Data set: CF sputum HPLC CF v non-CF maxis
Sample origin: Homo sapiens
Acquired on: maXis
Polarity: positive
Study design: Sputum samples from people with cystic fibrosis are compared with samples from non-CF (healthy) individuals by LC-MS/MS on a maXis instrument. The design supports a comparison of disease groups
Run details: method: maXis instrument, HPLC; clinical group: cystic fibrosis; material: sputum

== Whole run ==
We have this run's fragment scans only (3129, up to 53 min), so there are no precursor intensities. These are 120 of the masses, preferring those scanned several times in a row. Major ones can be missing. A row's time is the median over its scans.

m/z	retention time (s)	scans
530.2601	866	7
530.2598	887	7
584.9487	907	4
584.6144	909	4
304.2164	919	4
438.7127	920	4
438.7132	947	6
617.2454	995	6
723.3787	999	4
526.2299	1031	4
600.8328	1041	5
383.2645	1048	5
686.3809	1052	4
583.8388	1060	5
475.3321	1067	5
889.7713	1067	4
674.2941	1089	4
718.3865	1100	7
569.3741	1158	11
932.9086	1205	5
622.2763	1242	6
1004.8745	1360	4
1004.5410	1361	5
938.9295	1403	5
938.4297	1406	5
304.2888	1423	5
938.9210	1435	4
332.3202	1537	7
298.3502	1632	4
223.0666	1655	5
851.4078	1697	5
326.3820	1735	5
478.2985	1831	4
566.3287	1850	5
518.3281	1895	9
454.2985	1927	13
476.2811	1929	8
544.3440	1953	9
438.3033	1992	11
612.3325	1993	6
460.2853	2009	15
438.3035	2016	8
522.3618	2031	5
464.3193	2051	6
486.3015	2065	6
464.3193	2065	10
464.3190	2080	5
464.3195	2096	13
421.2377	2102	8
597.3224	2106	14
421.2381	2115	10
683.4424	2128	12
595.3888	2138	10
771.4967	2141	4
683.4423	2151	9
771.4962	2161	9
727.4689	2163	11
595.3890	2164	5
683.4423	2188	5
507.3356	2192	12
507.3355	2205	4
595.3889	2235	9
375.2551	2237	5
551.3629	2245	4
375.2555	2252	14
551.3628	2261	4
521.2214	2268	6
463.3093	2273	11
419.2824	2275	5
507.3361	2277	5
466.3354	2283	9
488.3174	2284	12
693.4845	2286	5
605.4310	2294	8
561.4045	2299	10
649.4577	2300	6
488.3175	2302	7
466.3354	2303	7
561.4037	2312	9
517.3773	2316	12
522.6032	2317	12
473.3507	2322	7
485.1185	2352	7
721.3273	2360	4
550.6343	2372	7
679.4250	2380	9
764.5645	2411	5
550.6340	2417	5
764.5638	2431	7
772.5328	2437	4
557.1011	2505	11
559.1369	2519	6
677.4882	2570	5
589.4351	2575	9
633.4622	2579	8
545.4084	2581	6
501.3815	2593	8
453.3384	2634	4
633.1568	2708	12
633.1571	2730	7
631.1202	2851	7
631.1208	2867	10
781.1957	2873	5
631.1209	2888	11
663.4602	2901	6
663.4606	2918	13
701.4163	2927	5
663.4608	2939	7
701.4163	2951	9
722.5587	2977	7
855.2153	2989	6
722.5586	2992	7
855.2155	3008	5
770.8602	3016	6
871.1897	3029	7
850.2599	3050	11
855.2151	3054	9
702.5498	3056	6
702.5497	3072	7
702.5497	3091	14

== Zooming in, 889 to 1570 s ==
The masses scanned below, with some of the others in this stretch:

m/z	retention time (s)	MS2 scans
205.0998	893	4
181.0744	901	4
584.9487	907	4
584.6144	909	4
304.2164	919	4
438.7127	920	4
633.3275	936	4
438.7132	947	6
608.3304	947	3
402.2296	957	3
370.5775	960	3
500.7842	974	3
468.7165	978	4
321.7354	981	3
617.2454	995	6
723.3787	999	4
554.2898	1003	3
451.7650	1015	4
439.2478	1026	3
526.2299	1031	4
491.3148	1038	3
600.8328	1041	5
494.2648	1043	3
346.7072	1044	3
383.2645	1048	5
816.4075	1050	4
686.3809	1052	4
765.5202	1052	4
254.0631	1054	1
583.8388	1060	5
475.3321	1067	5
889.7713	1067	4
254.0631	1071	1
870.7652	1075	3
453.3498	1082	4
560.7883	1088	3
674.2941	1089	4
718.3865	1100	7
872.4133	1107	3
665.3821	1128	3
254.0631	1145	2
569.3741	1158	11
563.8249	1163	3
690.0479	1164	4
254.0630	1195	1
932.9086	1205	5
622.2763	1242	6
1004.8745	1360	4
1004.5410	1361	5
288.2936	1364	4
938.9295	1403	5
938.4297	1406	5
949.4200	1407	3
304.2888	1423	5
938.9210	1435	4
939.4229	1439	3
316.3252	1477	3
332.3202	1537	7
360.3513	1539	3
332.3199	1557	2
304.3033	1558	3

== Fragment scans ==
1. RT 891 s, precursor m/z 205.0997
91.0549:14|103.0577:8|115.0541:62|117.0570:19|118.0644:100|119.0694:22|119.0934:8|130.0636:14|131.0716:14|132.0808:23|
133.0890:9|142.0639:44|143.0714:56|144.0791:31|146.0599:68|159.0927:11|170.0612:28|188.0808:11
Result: C11H13N2O2+; most likely C11H12N2O2 as [M+H]+. No structure assigned. Likely class: Indoles and derivatives.
Candidates for C11H12N2O2 [M+H]+, with the chance of each:
- 0.12 Tryptophan, NC(Cc1c[nH]c2ccccc12)C(=O)O
- 0.88 not listed
Peak formulas, by exact mass:
- 91.0549 = C7H7+
- 115.0541 = C9H7+
- 118.0644 = C8H8N+
- 130.0636 = C9H8N+
- 132.0808 = C9H10N+
- 142.0639 = C10H8N+
- 144.0791 = C10H10N+
- 146.0599 = C9H8NO+
- 159.0927 = C10H11N2+
- 170.0612 = C11H8NO+

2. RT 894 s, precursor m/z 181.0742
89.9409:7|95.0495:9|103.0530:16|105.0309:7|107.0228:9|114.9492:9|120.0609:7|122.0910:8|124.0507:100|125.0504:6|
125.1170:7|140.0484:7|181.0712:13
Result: C7H9N4O2+; most likely C7H8N4O2 as [M+H]+. No structure assigned.
Candidates for C7H8N4O2 [M+H]+, with the chance of each:
- 0.47 Theophylline, Cn1c(=O)c2[nH]cnc2n(C)c1=O
- 0.18 Paraxanthine, Cn1c(O)nc2ncn(C)c2c1=O
- 0.04 1,9-dimethyl-3H-purine-2,6-dione, Cn1c(=O)[nH]c2c(ncn2C)c1=O
- 0.31 not listed
Peak formulas, by exact mass:
- 107.0228 = C5H3N2O+
- 124.0507 = C5H6N3O+
- 181.0712 = C7H9N4O2+ precursor

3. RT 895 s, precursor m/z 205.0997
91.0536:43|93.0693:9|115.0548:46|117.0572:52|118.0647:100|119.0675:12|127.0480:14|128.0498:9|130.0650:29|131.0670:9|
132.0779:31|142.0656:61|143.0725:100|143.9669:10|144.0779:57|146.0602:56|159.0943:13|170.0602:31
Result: Tentatively Tryptophan, NC(Cc1c[nH]c2ccccc12)C(=O)O (C11H12N2O2, [M+H]+).
Candidates for C11H12N2O2 [M+H]+, with the chance of each:
- 0.70 Tryptophan, NC(Cc1c[nH]c2ccccc12)C(=O)O
- 0.30 not listed
Peak formulas, by exact mass:
- 91.0536 = C7H7+
- 93.0693 = C7H9+
- 115.0548 = C9H7+
- 118.0647 = C8H8N+
- 127.0480 = C5H7N2O2+
- 128.0498 = C9H6N+
- 130.0650 = C9H8N+
- 142.0656 = C10H8N+
- 146.0602 = C9H8NO+
- 170.0602 = C11H8NO+

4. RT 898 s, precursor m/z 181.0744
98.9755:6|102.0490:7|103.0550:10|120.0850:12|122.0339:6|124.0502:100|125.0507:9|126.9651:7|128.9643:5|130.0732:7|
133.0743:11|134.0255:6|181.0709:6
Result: [M+H]+ of C7H8N4O2; a weak lead is Theophylline, Cn1c(=O)c2[nH]cnc2n(C)c1=O or something close to it.
Candidates for C7H8N4O2 [M+H]+, with the chance of each:
- 0.39 Theophylline, Cn1c(=O)c2[nH]cnc2n(C)c1=O
- 0.61 not listed
Peak formulas, by exact mass:
- 122.0339 = C5H4N3O+
- 124.0502 = C5H6N3O+
- 181.0709 = C7H9N4O2+ precursor

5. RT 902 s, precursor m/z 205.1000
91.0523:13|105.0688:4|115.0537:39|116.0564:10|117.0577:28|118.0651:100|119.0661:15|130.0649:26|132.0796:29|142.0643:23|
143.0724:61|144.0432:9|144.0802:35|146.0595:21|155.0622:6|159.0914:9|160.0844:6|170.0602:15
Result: Tentatively Tryptophan, NC(Cc1c[nH]c2ccccc12)C(=O)O (C11H12N2O2, [M+H]+).
Candidates for C11H12N2O2 [M+H]+, with the chance of each:
- 0.50 Tryptophan, NC(Cc1c[nH]c2ccccc12)C(=O)O
- 0.50 not listed
Peak formulas, by exact mass:
- 91.0523 = C7H7+
- 105.0688 = C8H9+
- 115.0537 = C9H7+
- 118.0651 = C8H8N+
- 130.0649 = C9H8N+
- 132.0796 = C9H10N+
- 142.0643 = C10H8N+
- 144.0432 = C9H6NO+
- 144.0802 = C10H10N+
- 146.0595 = C9H8NO+
- 159.0914 = C10H11N2+
- 170.0602 = C11H8NO+

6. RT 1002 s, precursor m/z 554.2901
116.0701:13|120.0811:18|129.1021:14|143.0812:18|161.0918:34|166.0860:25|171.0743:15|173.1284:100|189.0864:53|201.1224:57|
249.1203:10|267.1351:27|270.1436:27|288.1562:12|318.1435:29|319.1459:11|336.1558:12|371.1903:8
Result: C25H40N5O9+; most likely C25H39N5O9 as [M+H]+. No structure assigned.
Candidates for C25H39N5O9 [M+H]+, with the chance of each:
- 0.07 CC(C)CC(NC(=O)C(N)CO)C(=O)NC(CO)C(=O)NC(C(=O)NC(Cc1ccccc1)C(=O)O)C(C)O (in silico)
- 0.04 CCC(C)C(NC(=O)C(N)CO)C(=O)NC(CO)C(=O)NC(C(=O)NC(Cc1ccccc1)C(=O)O)C(C)O (in silico)
- 0.89 not listed
Peak formulas, by exact mass:
- 116.0701 = C5H10NO2+
- 120.0811 = C8H10N+
- 129.1021 = C6H13N2O+
- 143.0812 = C6H11N2O2+
- 161.0918 = C6H13N2O3+
- 166.0860 = C9H12NO2+
- 173.1284 = C8H17N2O2+
- 189.0864 = C7H13N2O4+
- 201.1224 = C9H17N2O3+
- 270.1436 = C12H20N3O4+
- 318.1435 = C16H20N3O4+
- 336.1558 = C16H22N3O5+
- 371.1903 = C16H27N4O6+

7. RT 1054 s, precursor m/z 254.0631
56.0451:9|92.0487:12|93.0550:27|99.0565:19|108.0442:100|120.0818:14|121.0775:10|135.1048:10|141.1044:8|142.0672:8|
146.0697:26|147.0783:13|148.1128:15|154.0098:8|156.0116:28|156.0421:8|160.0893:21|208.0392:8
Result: Ion formula probably C10H12N3O3S+.
Peak formulas, by exact mass:
- 92.0487 = C6H6N+
- 99.0565 = C4H7N2O+
- 108.0442 = C6H6NO+
- 120.0818 = C8H10N+
- 121.0775 = C7H9N2+
- 142.0672 = C7H12NS+
- 146.0697 = C8H8N3+
- 156.0116 = C6H6NO2S+

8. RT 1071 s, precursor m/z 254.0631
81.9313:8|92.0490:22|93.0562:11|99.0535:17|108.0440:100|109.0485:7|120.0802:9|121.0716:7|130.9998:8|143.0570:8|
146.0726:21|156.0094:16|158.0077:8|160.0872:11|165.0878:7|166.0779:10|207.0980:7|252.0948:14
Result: Ion formula probably C10H12N3O3S+.
Peak formulas, by exact mass:
- 92.0490 = C6H6N+
- 99.0535 = C4H7N2O+
- 108.0440 = C6H6NO+
- 120.0802 = C8H10N+
- 156.0094 = C6H6NO2S+
- 160.0872 = C9H10N3+

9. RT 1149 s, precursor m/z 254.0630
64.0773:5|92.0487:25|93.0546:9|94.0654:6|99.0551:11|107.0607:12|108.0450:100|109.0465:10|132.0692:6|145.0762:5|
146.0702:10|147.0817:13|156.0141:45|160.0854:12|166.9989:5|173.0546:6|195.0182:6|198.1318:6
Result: C10H12N3O3S+; most likely C10H11N3O3S as [M+H]+. No structure assigned.
Peak formulas, by exact mass:
- 92.0487 = C6H6N+
- 94.0654 = C6H8N+
- 99.0551 = C4H7N2O+
- 107.0607 = C6H7N2+
- 108.0450 = C6H6NO+
- 145.0762 = C9H9N2+
- 146.0702 = C8H8N3+
- 160.0854 = C9H10N3+

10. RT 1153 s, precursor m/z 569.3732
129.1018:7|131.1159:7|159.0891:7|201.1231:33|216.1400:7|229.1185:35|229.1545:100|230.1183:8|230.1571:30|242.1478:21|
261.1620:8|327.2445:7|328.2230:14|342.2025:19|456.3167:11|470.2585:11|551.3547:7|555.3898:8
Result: Ion formula probably C27H49N6O7+.
Peak formulas, by exact mass:
- 129.1018 = C6H13N2O+
- 201.1231 = C9H17N2O3+
- 216.1400 = C14H18NO+
- 229.1545 = C11H21N2O3+
- 230.1183 = C14H16NO2+
- 261.1620 = C20H21+
- 327.2445 = C21H31N2O+
- 342.2025 = C16H28N3O5+
- 456.3167 = C22H42N5O5+
- 470.2585 = C21H36N5O7+
- 551.3547 = C27H47N6O6+

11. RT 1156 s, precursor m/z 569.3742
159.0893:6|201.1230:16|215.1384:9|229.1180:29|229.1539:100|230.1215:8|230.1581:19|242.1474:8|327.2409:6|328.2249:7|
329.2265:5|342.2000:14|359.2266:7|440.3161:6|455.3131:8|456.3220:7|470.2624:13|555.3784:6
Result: Ion formula probably C27H49N6O7+.
Peak formulas, by exact mass:
- 159.0893 = C10H11N2+
- 201.1230 = C9H17N2O3+
- 215.1384 = C10H19N2O3+
- 229.1539 = C11H21N2O3+
- 470.2624 = C21H36N5O7+

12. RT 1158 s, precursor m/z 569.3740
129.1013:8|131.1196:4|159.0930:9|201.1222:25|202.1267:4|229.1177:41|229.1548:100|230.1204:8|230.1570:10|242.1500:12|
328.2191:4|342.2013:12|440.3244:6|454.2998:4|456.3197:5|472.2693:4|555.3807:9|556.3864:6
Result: Ion formula probably C27H49N6O7+.
Peak formulas, by exact mass:
- 129.1013 = C6H13N2O+
- 159.0930 = C10H11N2+
- 201.1222 = C9H17N2O3+
- 229.1548 = C11H21N2O3+
- 242.1500 = C11H20N3O3+
- 342.2013 = C16H28N3O5+
- 454.2998 = C22H40N5O5+
- 456.3197 = C22H42N5O5+

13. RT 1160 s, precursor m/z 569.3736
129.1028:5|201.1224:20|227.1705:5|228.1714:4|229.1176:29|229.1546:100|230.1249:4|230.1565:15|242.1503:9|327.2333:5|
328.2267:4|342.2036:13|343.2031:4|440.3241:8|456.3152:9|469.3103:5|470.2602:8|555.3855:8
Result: Ion formula probably C27H49N6O7+.
Peak formulas, by exact mass:
- 129.1028 = C6H13N2O+
- 201.1224 = C9H17N2O3+
- 229.1546 = C11H21N2O3+
- 328.2267 = C21H30NO2+
- 342.2036 = C16H28N3O5+
- 440.3241 = C22H42N5O4+
- 456.3152 = C22H42N5O5+
- 470.2602 = C21H36N5O7+

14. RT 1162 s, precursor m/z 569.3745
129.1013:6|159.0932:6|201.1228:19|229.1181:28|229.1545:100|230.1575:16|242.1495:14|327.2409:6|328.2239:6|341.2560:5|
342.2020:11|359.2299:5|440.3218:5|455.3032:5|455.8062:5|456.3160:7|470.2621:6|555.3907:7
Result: Ion formula probably C27H49N6O7+.
Peak formulas, by exact mass:
- 129.1013 = C6H13N2O+
- 201.1228 = C9H17N2O3+
- 229.1545 = C11H21N2O3+
- 242.1495 = C11H20N3O3+
- 342.2020 = C16H28N3O5+
- 440.3218 = C22H42N5O4+
- 456.3160 = C22H42N5O5+
- 470.2621 = C21H36N5O7+

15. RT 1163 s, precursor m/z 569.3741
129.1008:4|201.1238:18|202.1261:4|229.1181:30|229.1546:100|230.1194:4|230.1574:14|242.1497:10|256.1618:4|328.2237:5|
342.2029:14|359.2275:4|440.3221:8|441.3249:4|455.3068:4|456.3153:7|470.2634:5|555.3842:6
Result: Ion formula probably C27H49N6O7+.
Peak formulas, by exact mass:
- 129.1008 = C6H13N2O+
- 201.1238 = C9H17N2O3+
- 229.1546 = C11H21N2O3+
- 242.1497 = C11H20N3O3+
- 342.2029 = C16H28N3O5+
- 440.3221 = C22H42N5O4+
- 456.3153 = C22H42N5O5+
- 470.2634 = C21H36N5O7+

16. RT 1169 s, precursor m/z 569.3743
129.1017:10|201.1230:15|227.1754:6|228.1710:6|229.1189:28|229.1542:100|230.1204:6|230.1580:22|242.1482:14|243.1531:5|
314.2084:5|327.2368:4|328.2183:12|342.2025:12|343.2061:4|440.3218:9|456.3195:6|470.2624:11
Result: Ion formula probably C27H49N6O7+.
Peak formulas, by exact mass:
- 129.1017 = C6H13N2O+
- 201.1230 = C9H17N2O3+
- 227.1754 = C12H23N2O2+
- 228.1710 = C11H22N3O2+
- 229.1542 = C11H21N2O3+
- 242.1482 = C11H20N3O3+
- 342.2025 = C16H28N3O5+
- 440.3218 = C22H42N5O4+
- 456.3195 = C22H42N5O5+
- 470.2624 = C21H36N5O7+

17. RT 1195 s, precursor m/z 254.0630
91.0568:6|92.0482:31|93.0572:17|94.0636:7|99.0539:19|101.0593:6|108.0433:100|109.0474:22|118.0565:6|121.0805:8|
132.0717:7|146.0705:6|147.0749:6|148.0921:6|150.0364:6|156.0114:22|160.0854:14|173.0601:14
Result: C10H12N3O3S+; most likely C10H11N3O3S as [M+H]+. No structure assigned. Likely class: Benzene and substituted derivatives.
Peak formulas, by exact mass:
- 92.0482 = C6H6N+
- 94.0636 = C6H8N+
- 99.0539 = C4H7N2O+
- 108.0433 = C6H6NO+
- 146.0705 = C8H8N3+
- 150.0364 = C8H8NS+
- 156.0114 = C6H6NO2S+
- 160.0854 = C9H10N3+

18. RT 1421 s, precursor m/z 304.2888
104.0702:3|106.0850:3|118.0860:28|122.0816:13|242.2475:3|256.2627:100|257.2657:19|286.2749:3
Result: [M+H]+ of C17H37NO3; a weak lead is N,N-bis(2-hydroxyethyl)tridecan-1-amine oxide, CCCCCCCCCCCCC[N+]([O-])(CCO)CCO or something close to it.
Peak formulas, by exact mass:
- 118.0860 = C5H12NO2+
- 122.0816 = C4H12NO3+
- 256.2627 = C16H34NO+

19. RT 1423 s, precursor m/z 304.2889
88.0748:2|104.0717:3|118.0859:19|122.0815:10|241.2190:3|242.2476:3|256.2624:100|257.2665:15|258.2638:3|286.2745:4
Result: [M+H]+ of C17H37NO3; a weak lead is N,N-bis(2-hydroxyethyl)tridecan-1-amine oxide, CCCCCCCCCCCCC[N+]([O-])(CCO)CCO or something close to it.
Peak formulas, by exact mass:
- 118.0859 = C5H12NO2+
- 122.0815 = C4H12NO3+
- 256.2624 = C16H34NO+
- 286.2745 = C17H36NO2+

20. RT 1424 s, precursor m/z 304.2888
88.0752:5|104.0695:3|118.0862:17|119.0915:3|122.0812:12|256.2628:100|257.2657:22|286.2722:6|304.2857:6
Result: [M+H]+ of C17H37NO3; a weak lead is N,N-bis(2-hydroxyethyl)tridecan-1-amine oxide, CCCCCCCCCCCCC[N+]([O-])(CCO)CCO or something close to it. Likely class: Organonitrogen compounds.
Peak formulas, by exact mass:
- 88.0752 = C4H10NO+
- 118.0862 = C5H12NO2+
- 122.0812 = C4H12NO3+
- 256.2628 = C16H34NO+
- 286.2722 = C17H36NO2+
- 304.2857 = C17H38NO3+ precursor

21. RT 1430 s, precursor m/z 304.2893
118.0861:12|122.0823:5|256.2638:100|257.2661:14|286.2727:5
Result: [M+H]+ of C17H37NO3; a weak lead is N,N-bis(2-hydroxyethyl)tridecan-1-amine oxide, CCCCCCCCCCCCC[N+]([O-])(CCO)CCO or something close to it. Likely class: Organonitrogen compounds.
Peak formulas, by exact mass:
- 118.0861 = C5H12NO2+
- 122.0823 = C4H12NO3+
- 256.2638 = C16H34NO+
- 286.2727 = C17H36NO2+

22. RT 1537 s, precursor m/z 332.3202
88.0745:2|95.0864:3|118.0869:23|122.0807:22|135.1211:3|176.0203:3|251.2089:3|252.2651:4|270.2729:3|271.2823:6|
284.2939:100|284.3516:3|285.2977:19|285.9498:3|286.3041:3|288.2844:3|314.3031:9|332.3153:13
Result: Ion formula probably C19H42NO3+.
Peak formulas, by exact mass:
- 118.0869 = C5H12NO2+
- 122.0807 = C4H12NO3+
- 252.2651 = C17H34N+
- 284.2939 = C18H38NO+
- 314.3031 = C19H40NO2+
- 332.3153 = C19H42NO3+ precursor

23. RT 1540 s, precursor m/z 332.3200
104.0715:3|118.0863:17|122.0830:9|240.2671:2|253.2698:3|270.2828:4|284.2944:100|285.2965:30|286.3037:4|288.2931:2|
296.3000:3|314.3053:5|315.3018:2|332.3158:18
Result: Ion formula probably C19H42NO3+.
Peak formulas, by exact mass:
- 118.0863 = C5H12NO2+
- 284.2944 = C18H38NO+
- 314.3053 = C19H40NO2+
- 332.3158 = C19H42NO3+ precursor

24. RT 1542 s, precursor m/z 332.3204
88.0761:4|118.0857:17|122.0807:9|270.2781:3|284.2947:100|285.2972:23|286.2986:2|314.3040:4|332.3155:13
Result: C19H42NO3+; most likely C19H41NO3 as [M+H]+. No structure assigned.
Candidates for C19H41NO3 [M+H]+, with the chance of each:
- 0.20 CCCCCCCCCCCCCCC[N+]([O-])(CCO)CCO (in silico)
- 0.80 not listed
Peak formulas, by exact mass:
- 118.0857 = C5H12NO2+
- 122.0807 = C4H12NO3+
- 284.2947 = C18H38NO+
- 314.3040 = C19H40NO2+
- 332.3155 = C19H42NO3+ precursor

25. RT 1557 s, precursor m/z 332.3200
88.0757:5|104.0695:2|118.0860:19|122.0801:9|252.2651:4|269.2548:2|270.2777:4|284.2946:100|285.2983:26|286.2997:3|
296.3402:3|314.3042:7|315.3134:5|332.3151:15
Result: Ion formula probably C19H42NO3+.
Peak formulas, by exact mass:
- 88.0757 = C4H10NO+
- 118.0860 = C5H12NO2+
- 122.0801 = C4H12NO3+
- 270.2777 = C17H36NO+
- 284.2946 = C18H38NO+
- 314.3042 = C19H40NO2+
- 332.3151 = C19H42NO3+ precursor

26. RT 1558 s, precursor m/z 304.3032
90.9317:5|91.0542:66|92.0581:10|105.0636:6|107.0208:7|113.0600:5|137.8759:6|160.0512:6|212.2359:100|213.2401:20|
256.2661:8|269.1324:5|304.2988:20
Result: Ion formula probably C21H38N+. This scan alone may not settle the call.
Peak formulas, by exact mass:
- 91.0542 = C7H7+
- 212.2359 = C14H30N+
- 304.2988 = C21H38N+ precursor

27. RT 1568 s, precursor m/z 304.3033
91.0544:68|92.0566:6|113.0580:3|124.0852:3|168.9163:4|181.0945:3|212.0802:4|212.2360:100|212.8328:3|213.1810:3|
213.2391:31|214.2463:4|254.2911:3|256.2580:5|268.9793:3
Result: Ion formula probably C21H38N+. This scan alone may not settle the call.
Peak formulas, by exact mass:
- 91.0544 = C7H7+
- 212.2360 = C14H30N+

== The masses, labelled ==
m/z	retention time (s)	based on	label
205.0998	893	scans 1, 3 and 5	tentatively Tryptophan, C11H12N2O2 [M+H]+
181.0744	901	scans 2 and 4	tentatively Theophylline or an isomer, C7H8N4O2 [M+H]+
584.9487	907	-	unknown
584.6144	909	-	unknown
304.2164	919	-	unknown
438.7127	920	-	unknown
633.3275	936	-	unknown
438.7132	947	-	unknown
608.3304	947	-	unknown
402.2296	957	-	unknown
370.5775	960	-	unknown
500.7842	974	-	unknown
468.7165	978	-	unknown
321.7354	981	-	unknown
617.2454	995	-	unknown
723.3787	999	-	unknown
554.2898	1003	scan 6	probably C25H39N5O9 [M+H]+
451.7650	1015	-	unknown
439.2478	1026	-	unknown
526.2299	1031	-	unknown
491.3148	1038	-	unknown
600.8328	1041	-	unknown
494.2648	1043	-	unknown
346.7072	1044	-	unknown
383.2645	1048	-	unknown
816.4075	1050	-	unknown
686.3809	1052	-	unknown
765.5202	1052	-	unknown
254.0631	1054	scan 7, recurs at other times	tentatively C10H12N3O3S+ (perhaps background, or a peak's tail)
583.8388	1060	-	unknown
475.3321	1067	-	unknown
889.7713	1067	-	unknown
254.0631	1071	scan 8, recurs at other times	tentatively C10H12N3O3S+ (perhaps background, or a peak's tail)
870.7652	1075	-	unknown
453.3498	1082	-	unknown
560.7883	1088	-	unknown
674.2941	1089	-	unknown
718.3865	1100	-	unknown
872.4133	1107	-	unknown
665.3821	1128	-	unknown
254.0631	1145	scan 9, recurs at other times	probably C10H11N3O3S [M+H]+ (perhaps background, or a peak's tail)
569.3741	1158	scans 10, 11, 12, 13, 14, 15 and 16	tentatively C27H49N6O7+
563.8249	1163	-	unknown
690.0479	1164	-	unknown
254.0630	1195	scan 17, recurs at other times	probably C10H11N3O3S [M+H]+ (perhaps background, or a peak's tail)
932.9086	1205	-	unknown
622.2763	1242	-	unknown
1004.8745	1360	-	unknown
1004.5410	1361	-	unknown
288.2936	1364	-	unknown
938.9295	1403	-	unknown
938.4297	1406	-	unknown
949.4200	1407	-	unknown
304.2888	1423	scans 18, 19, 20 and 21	tentatively N,N-bis(2-hydroxyethyl)tridecan-1-amine oxide or an isomer, C17H37NO3 [M+H]+, usually a lab contaminant
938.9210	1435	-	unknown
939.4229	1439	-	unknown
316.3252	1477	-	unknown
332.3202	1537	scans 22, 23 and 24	probably C19H41NO3 [M+H]+
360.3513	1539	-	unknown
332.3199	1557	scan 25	tentatively C19H42NO3+
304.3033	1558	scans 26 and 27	tentatively C21H38N+